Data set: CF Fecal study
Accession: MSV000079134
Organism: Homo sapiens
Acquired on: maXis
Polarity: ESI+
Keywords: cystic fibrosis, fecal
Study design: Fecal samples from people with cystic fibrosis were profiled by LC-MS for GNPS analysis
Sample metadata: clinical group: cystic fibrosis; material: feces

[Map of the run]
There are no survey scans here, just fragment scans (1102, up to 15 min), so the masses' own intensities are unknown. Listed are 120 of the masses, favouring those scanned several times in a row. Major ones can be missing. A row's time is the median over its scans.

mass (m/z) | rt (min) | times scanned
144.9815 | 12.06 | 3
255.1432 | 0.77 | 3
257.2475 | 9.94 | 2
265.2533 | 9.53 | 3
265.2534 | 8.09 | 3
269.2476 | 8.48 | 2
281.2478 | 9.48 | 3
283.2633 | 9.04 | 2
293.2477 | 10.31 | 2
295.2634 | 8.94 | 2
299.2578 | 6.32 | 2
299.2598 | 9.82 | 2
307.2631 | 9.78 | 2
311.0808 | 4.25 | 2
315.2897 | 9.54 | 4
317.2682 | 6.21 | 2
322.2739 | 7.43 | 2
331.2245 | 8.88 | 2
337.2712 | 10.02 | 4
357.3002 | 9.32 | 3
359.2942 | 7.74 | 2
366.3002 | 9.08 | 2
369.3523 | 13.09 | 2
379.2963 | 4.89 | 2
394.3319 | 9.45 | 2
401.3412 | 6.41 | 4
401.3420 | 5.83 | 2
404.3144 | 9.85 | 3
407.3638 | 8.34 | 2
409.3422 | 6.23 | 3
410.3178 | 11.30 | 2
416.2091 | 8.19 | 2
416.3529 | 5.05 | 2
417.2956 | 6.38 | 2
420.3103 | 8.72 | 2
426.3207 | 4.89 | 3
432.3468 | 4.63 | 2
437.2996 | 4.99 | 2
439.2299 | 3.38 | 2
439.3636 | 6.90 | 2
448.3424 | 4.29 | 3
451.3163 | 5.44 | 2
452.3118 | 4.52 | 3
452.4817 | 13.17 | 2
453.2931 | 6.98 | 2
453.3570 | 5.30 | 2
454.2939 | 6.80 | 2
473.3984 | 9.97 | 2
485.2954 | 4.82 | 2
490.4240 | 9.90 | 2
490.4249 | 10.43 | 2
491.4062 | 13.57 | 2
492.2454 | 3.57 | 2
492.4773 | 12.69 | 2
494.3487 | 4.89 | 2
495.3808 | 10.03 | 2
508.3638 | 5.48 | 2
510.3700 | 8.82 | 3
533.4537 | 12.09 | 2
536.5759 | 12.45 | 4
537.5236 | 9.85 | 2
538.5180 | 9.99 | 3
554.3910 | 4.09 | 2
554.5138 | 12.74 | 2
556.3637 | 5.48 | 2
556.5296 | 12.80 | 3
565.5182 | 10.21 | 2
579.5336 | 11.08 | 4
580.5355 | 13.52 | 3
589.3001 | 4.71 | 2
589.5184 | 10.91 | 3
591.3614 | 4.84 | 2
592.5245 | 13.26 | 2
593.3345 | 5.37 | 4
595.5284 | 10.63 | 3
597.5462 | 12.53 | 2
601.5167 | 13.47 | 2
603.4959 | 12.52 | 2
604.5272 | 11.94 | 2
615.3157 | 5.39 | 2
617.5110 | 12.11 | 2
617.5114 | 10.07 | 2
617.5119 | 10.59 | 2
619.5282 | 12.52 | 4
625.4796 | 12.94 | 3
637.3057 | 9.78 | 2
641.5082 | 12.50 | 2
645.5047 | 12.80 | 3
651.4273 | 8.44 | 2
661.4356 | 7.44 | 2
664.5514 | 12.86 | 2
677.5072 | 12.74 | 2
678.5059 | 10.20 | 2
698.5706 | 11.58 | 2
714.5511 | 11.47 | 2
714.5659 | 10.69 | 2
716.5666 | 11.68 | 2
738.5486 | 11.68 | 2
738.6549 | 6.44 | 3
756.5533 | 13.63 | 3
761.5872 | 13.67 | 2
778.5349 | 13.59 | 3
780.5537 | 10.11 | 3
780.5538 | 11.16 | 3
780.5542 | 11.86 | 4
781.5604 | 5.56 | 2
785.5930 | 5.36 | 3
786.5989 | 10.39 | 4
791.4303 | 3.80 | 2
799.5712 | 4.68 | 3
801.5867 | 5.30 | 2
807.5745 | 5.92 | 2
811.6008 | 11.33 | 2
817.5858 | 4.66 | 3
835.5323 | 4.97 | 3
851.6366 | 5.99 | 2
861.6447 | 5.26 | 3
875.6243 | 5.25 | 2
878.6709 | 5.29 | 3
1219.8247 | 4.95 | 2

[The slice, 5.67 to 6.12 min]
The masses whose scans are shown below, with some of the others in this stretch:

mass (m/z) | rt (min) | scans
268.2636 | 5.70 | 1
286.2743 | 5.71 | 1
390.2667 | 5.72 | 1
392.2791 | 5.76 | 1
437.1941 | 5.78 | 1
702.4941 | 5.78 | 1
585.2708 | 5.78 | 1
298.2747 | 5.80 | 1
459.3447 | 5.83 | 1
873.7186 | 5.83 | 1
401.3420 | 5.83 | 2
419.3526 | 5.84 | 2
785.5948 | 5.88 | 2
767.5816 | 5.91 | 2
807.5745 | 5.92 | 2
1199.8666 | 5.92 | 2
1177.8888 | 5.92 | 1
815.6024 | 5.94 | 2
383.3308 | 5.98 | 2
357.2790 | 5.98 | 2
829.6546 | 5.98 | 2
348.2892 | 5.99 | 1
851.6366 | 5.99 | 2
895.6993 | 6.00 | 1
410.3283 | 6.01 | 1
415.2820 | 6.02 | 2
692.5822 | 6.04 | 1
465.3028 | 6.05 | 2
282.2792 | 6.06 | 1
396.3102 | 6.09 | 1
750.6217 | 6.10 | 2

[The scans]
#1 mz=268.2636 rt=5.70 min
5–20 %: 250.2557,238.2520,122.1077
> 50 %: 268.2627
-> The ion is C17H34NO+. Confidence 0.99.
Ranked candidates for C17H33NO [M+H]+:
  CCCCCCCCC1OCN2CC(CC)CCC12 12%
  CCCCCCCCCCC1OCN2CCCCC12 11%
  5-decylazepane-2-carbaldehyde, CCCCCCCCCCC1CCNC(C=O)CC1 5%
  none of these 72%
Assigned peaks:
  268.2627 C17H34NO+ (precursor)
  238.2520 C16H32N+ (loss of CH2O)

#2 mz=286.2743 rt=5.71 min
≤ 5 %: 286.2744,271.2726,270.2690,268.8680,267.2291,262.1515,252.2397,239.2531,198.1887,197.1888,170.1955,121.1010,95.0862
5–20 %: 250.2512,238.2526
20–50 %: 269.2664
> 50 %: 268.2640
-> [M+H]+ of C17H35NO2; a weak lead is 1-aminoheptadec-3-ene-1,2-diol, CCCCCCCCCCCCCC=CC(O)C(N)O or something close to it. Confidence 0.52.
Assigned peaks:
  286.2744 C17H36NO2+ (precursor)
  268.2640 C17H34NO+ (loss of H2O)
  250.2512 C17H32N+ (loss of 2 H2O)
  238.2526 C16H32N+ (loss of CH4O2)

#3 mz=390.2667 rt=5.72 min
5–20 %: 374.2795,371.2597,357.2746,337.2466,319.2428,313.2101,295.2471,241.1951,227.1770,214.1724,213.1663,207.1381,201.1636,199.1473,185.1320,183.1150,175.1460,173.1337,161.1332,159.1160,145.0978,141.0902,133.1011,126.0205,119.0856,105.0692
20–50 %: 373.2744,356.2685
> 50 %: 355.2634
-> By mass alone: 159.1160 C12H15+, 133.1011 C10H13+, 119.0856 C9H11+, 105.0692 C8H9+.

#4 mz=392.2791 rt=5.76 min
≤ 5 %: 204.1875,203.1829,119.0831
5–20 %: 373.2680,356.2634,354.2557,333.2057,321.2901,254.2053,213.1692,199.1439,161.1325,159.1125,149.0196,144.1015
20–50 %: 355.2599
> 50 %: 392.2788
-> Tentative composition C23H38NO4+. This scan alone may not settle the call.

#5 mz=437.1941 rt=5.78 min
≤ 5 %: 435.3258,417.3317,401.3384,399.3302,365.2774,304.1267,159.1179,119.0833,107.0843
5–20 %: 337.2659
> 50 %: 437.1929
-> Tentative composition C24H30NaO6+. This scan alone may not settle the call.

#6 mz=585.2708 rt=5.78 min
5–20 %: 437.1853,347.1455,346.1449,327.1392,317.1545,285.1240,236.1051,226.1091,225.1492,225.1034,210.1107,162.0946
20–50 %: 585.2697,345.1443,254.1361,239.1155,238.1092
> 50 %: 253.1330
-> C33H37N4O6+; most likely C33H36N4O6 as [M+H]+. No structure assigned. Confidence 0.94. Likely class: Tetrapyrroles and derivatives.
Ranked candidates for C33H36N4O6 [M+H]+:
  C=CC1=C(C)C(=Cc2[nH]c(Cc3[nH]c(C=C4NC(=O)C(C)=C4CCC(=O)O)c(CCC(=O)O)c3C)c(C)c2C=C)NC1=O 7%
  C=CC1=C(C)C(=O)NC1=Cc1[nH]c(Cc2[nH]c(C=C3NC(=O)C(C)=C3CCC(=O)O)c(CCC(=O)O)c2C)c(C)c1C=C 6%
  C=CC1=C(C)C(=O)NC1=Cc1[nH]c(Cc2[nH]c(C=C3NC(=O)C(C)=C3CCC(=O)O)c(CCC(=O)O)c2C)c(C=C)c1C 5%
  none of these 82%
Assigned peaks:
  585.2697 C33H37N4O6+ (precursor)
  437.1853 C28H25N2O3+
  347.1455 C17H21N3O5+•
  345.1443 C18H21N2O5+
  317.1545 C22H21O2+
  285.1240 C16H17N2O3+
  253.1330 C16H17N2O+
  239.1155 C12H17NO4+•
  238.1092 C15H14N2O+•
  225.1492 C13H21O3+

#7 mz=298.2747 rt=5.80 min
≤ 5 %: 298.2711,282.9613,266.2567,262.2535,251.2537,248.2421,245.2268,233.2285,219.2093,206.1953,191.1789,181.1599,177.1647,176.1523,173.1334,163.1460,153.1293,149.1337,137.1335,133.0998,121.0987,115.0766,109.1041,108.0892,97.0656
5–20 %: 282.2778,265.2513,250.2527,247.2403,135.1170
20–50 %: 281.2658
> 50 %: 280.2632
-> Tentatively the lipid SPB 18:2;O2 (C18H35NO2, [M+H]+). Confidence 0.59.
Assigned peaks:
  298.2711 C18H36NO2+ (precursor)
  280.2632 C18H34NO+ (loss of H2O)
  250.2527 C17H32N+ (loss of CH4O2)
  135.1170 C10H15+

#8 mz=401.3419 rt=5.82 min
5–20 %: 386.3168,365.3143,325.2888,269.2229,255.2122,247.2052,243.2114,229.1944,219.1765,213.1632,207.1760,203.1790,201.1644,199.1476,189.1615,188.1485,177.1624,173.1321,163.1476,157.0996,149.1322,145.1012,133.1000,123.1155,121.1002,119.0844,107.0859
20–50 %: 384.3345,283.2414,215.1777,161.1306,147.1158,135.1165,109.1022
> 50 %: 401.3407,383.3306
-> The ion is C27H45O2+. Confidence 0.99. Likely class: Steroids and steroid derivatives.
Assigned peaks:
  401.3407 C27H45O2+ (precursor)
  383.3306 C27H43O+ (loss of H2O)
  325.2888 C24H37+ (loss of C3H8O2)
  283.2414 C21H31+
  247.2052 C17H27O+
  243.2114 C18H27+
  229.1944 C17H25+
  215.1777 C16H23+
  213.1632 C16H21+
  203.1790 C15H23+
  199.1476 C15H19+
  177.1624 C13H21+
  173.1321 C13H17+
  163.1476 C12H19+
  149.1322 C11H17+
  147.1158 C11H15+
  145.1012 C11H13+
  135.1165 C10H15+
  133.1000 C10H13+
  121.1002 C9H13+
  119.0844 C9H11+
  107.0859 C8H11+

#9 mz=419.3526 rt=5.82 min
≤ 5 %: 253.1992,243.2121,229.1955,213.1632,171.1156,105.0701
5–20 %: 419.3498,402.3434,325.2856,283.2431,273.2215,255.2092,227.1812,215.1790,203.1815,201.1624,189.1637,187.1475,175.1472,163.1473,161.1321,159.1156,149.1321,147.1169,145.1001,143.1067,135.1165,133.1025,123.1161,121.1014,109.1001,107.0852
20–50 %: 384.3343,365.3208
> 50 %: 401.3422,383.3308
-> The ion is C27H47O3+. Confidence 1.00. Likely class: Steroids and steroid derivatives.
Assigned peaks:
  419.3498 C27H47O3+ (precursor)
  401.3422 C27H45O2+ (loss of H2O)
  383.3308 C27H43O+ (loss of 2 H2O)
  365.3208 C27H41+ (loss of 3 H2O)
  273.2215 C19H29O+
  229.1955 C17H25+
  215.1790 C16H23+
  213.1632 C16H21+
  201.1624 C15H21+
  189.1637 C14H21+
  187.1475 C14H19+
  175.1472 C13H19+
  163.1473 C12H19+
  161.1321 C12H17+
  159.1156 C12H15+
  149.1321 C11H17+
  147.1169 C11H15+
  145.1001 C11H13+
  143.1067 C8H15O2+
  135.1165 C10H15+
  123.1161 C9H15+
  121.1014 C9H13+
  109.1001 C8H13+
  107.0852 C8H11+
  105.0701 C8H9+

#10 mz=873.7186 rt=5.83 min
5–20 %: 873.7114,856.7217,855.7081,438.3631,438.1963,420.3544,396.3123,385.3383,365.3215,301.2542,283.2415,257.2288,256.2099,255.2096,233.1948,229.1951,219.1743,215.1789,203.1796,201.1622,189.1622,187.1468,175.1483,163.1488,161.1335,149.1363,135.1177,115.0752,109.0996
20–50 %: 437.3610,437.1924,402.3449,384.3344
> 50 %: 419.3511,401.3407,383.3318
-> The ion is C54H97O8+. Confidence 0.95.
Assigned peaks:
  873.7114 C54H97O8+ (precursor)
  855.7081 C54H95O7+ (loss of H2O)
  437.3610 C27H49O4+
  419.3511 C27H47O3+
  401.3407 C27H45O2+
  383.3318 C27H43O+
  283.2415 C21H31+
  255.2096 C19H27+
  229.1951 C17H25+
  219.1743 C15H23O+
  215.1789 C16H23+
  203.1796 C15H23+
  201.1622 C15H21+
  189.1622 C14H21+
  187.1468 C14H19+
  175.1483 C13H19+
  115.0752 C6H11O2+

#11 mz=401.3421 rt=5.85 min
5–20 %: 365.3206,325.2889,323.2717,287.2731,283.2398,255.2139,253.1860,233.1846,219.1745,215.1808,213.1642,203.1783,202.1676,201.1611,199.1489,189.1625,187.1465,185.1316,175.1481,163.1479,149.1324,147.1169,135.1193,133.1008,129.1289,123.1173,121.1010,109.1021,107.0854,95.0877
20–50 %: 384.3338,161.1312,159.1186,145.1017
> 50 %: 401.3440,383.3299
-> Neutral losses: H2O to 383.3299, 2 H2O to 365.3206. Formula candidates: C27H45O2+, score 0.96. If C27H45O2+: peaks explained: 383.3299 C27H43O+, 365.3206 C27H41+, 325.2889 C24H37+, 323.2717 C24H35+, 287.2731 C21H35+, 283.2398 C21H31+, 219.1745 C15H23O+, 213.1642 C16H21+, 203.1783 C15H23+, 189.1625 C14H21+, 185.1316 C14H17+, 175.1481 C13H19+, 163.1479 C12H19+, 161.1312 C12H17+, 149.1324 C11H17+, 147.1169 C11H15+, 145.1017 C11H13+, 133.1008 C10H13+, 123.1173 C9H15+, 121.1010 C9H13+, 107.0854 C8H11+.

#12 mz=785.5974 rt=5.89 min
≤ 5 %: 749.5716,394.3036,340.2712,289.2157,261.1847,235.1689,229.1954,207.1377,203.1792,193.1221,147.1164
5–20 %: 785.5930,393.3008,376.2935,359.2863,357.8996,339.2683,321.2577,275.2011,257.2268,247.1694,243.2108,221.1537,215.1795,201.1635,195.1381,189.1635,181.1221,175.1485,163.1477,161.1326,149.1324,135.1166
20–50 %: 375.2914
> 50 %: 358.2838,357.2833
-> The ion is C48H81O8+.

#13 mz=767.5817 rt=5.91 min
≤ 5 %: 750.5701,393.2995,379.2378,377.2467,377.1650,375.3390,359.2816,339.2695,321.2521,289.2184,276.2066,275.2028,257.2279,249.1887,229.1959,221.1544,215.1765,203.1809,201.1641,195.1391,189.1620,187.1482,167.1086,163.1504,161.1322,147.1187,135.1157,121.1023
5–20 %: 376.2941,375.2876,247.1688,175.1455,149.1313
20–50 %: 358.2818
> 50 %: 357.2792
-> Tentative composition C48H79O7+. This ion alone may not settle the call. Confidence 0.90.
Assigned peaks:
  375.2876 C24H39O3+
  357.2792 C24H37O2+
  247.1688 C16H23O2+
  149.1313 C11H17+

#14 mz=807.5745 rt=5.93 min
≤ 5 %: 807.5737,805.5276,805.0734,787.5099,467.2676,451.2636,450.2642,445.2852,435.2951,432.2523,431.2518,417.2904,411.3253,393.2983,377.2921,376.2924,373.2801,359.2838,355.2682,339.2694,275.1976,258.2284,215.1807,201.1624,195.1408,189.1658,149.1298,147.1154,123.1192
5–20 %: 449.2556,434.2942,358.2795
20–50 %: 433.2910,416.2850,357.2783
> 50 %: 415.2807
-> The ion is C48H80NaO8+. This scan alone may not settle the call. Confidence 0.95.
Assigned peaks:
  807.5737 C48H80NaO8+ (precursor)
  433.2910 C24H42NaO5+
  357.2783 C24H37O2+

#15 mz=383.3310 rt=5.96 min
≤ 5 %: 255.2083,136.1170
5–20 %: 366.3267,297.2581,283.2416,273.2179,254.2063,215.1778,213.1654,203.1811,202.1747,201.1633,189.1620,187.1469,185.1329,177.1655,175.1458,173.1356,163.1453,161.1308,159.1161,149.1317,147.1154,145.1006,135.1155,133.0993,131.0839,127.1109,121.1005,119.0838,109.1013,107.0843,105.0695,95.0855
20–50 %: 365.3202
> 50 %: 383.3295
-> The ion is C27H43O+. Confidence 1.00.
Ranked candidates:
  7-dehydrodesmosterol, CC(C)=CCCC(C)C1CCC2C3=CC=C4CC(O)CCC4(C)C3CCC21C as [M+H]+ 22%
  24-oxocholesterol (LMST01010133), CC(C)C(=O)CCC(C)C1CCC2C3CC=C4CC(O)CCC4(C)C3CCC12C as [M+H-H2O]+ 9%
  alfacalcidol, C=C1C(=CC=C2CCCC3(C)C2CCC3C(C)CCCC(C)C)CC(O)CC1O as [M+H-H2O]+ 8%
  CC(C)C(=O)CCC(C)C1CCC2C3CC=C4C=CCCC4(C)C3CCC12C as [M+H]+ 7%
  3beta-hydroxy-5-cholesten-26-al, CC(C=O)CCCC(C)C1CCC2C3CC=C4CC(O)CCC4(C)C3CCC12C as [M+H-H2O]+ 5%
  none of these 49%
Assigned peaks:
  383.3295 C27H43O+ (precursor)
  366.3267 C27H42+•
  365.3202 C27H41+ (loss of H2O)
  297.2581 C22H33+ (loss of C5H10O)
  283.2416 C21H31+
  215.1778 C16H23+
  201.1633 C15H21+
  187.1469 C14H19+
  185.1329 C14H17+
  159.1161 C12H15+
  149.1317 C11H17+
  145.1006 C11H13+
  135.1155 C10H15+
  127.1109 C8H15O+
  121.1005 C9H13+
  109.1013 C8H13+
  107.0843 C8H11+
  105.0695 C8H9+
  95.0855 C7H11+

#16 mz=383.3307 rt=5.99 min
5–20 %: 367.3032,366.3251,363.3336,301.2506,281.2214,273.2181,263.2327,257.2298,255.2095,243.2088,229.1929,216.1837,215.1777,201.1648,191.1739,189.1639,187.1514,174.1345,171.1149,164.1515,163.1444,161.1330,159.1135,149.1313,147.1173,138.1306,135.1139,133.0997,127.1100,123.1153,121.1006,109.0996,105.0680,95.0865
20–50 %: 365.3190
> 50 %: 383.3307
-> The ion is C27H43O+.

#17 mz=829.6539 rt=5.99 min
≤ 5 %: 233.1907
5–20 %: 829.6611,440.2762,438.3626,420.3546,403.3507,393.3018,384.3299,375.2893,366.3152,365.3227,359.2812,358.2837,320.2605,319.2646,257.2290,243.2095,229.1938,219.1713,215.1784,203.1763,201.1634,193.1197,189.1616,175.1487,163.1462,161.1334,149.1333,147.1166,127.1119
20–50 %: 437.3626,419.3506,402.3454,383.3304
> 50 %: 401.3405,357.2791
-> By mass alone: 147.1166 C11H15+, 127.1119 C8H15O+.

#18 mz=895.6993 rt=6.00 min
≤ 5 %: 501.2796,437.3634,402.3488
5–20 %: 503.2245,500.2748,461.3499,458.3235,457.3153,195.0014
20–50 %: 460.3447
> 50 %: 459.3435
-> The ion is C54H96NaO8+. Confidence 1.00. Likely class: Steroids and steroid derivatives.
Assigned peaks:
  501.2796 C27H42NaO7+
  457.3153 C25H45O7+
  437.3634 C27H49O4+

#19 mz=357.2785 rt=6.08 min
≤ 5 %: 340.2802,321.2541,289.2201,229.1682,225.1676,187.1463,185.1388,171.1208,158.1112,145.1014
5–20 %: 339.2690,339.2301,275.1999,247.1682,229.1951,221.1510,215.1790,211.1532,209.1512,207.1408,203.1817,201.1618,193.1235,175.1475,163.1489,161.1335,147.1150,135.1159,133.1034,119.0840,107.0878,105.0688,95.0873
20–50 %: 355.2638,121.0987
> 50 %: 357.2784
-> The ion is C24H37O2+.

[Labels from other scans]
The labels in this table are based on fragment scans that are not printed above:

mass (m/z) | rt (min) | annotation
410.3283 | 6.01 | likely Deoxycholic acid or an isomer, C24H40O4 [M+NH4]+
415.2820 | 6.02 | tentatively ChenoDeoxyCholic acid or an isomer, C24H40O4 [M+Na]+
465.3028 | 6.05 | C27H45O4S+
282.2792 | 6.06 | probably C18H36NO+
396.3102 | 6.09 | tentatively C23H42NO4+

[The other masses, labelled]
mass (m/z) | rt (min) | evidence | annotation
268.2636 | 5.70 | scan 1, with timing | probably [M+H-H2O]+ of the molecule that gives 286.2743 (tentatively 1-aminoheptadec-3-ene-1,2-diol or an isomer)
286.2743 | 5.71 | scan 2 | tentatively 1-aminoheptadec-3-ene-1,2-diol or an isomer, C17H35NO2 [M+H]+
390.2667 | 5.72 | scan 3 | unlabelled
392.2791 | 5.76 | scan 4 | tentatively C23H38NO4+
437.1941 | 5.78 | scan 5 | tentatively C24H30NaO6+
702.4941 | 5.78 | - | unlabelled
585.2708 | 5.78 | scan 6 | probably C33H36N4O6 [M+H]+
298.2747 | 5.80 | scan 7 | tentatively SPB 18:2;O2, C18H35NO2 [M+H]+
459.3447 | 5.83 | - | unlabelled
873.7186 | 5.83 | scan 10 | C54H97O8+
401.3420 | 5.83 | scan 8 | C27H45O2+
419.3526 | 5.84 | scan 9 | C27H47O3+
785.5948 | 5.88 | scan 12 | probably C48H81O8+
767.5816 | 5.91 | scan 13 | tentatively C48H79O7+
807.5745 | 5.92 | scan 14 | probably C48H80NaO8+
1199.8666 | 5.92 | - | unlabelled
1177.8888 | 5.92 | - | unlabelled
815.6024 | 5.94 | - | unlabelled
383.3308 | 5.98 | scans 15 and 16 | C27H43O+
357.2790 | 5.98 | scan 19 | probably C24H37O2+
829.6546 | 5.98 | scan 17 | unlabelled
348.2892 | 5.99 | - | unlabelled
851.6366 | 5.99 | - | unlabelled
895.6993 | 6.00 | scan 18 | C54H96NaO8+
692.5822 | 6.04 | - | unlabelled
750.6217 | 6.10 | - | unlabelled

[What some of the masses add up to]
- At 5.71 min, 2 masses probably come from one molecule, tentatively 1-aminoheptadec-3-ene-1,2-diol or an isomer (C17H35NO2): 286.2743 [M+H]+ and 268.2636 [M+H-H2O]+.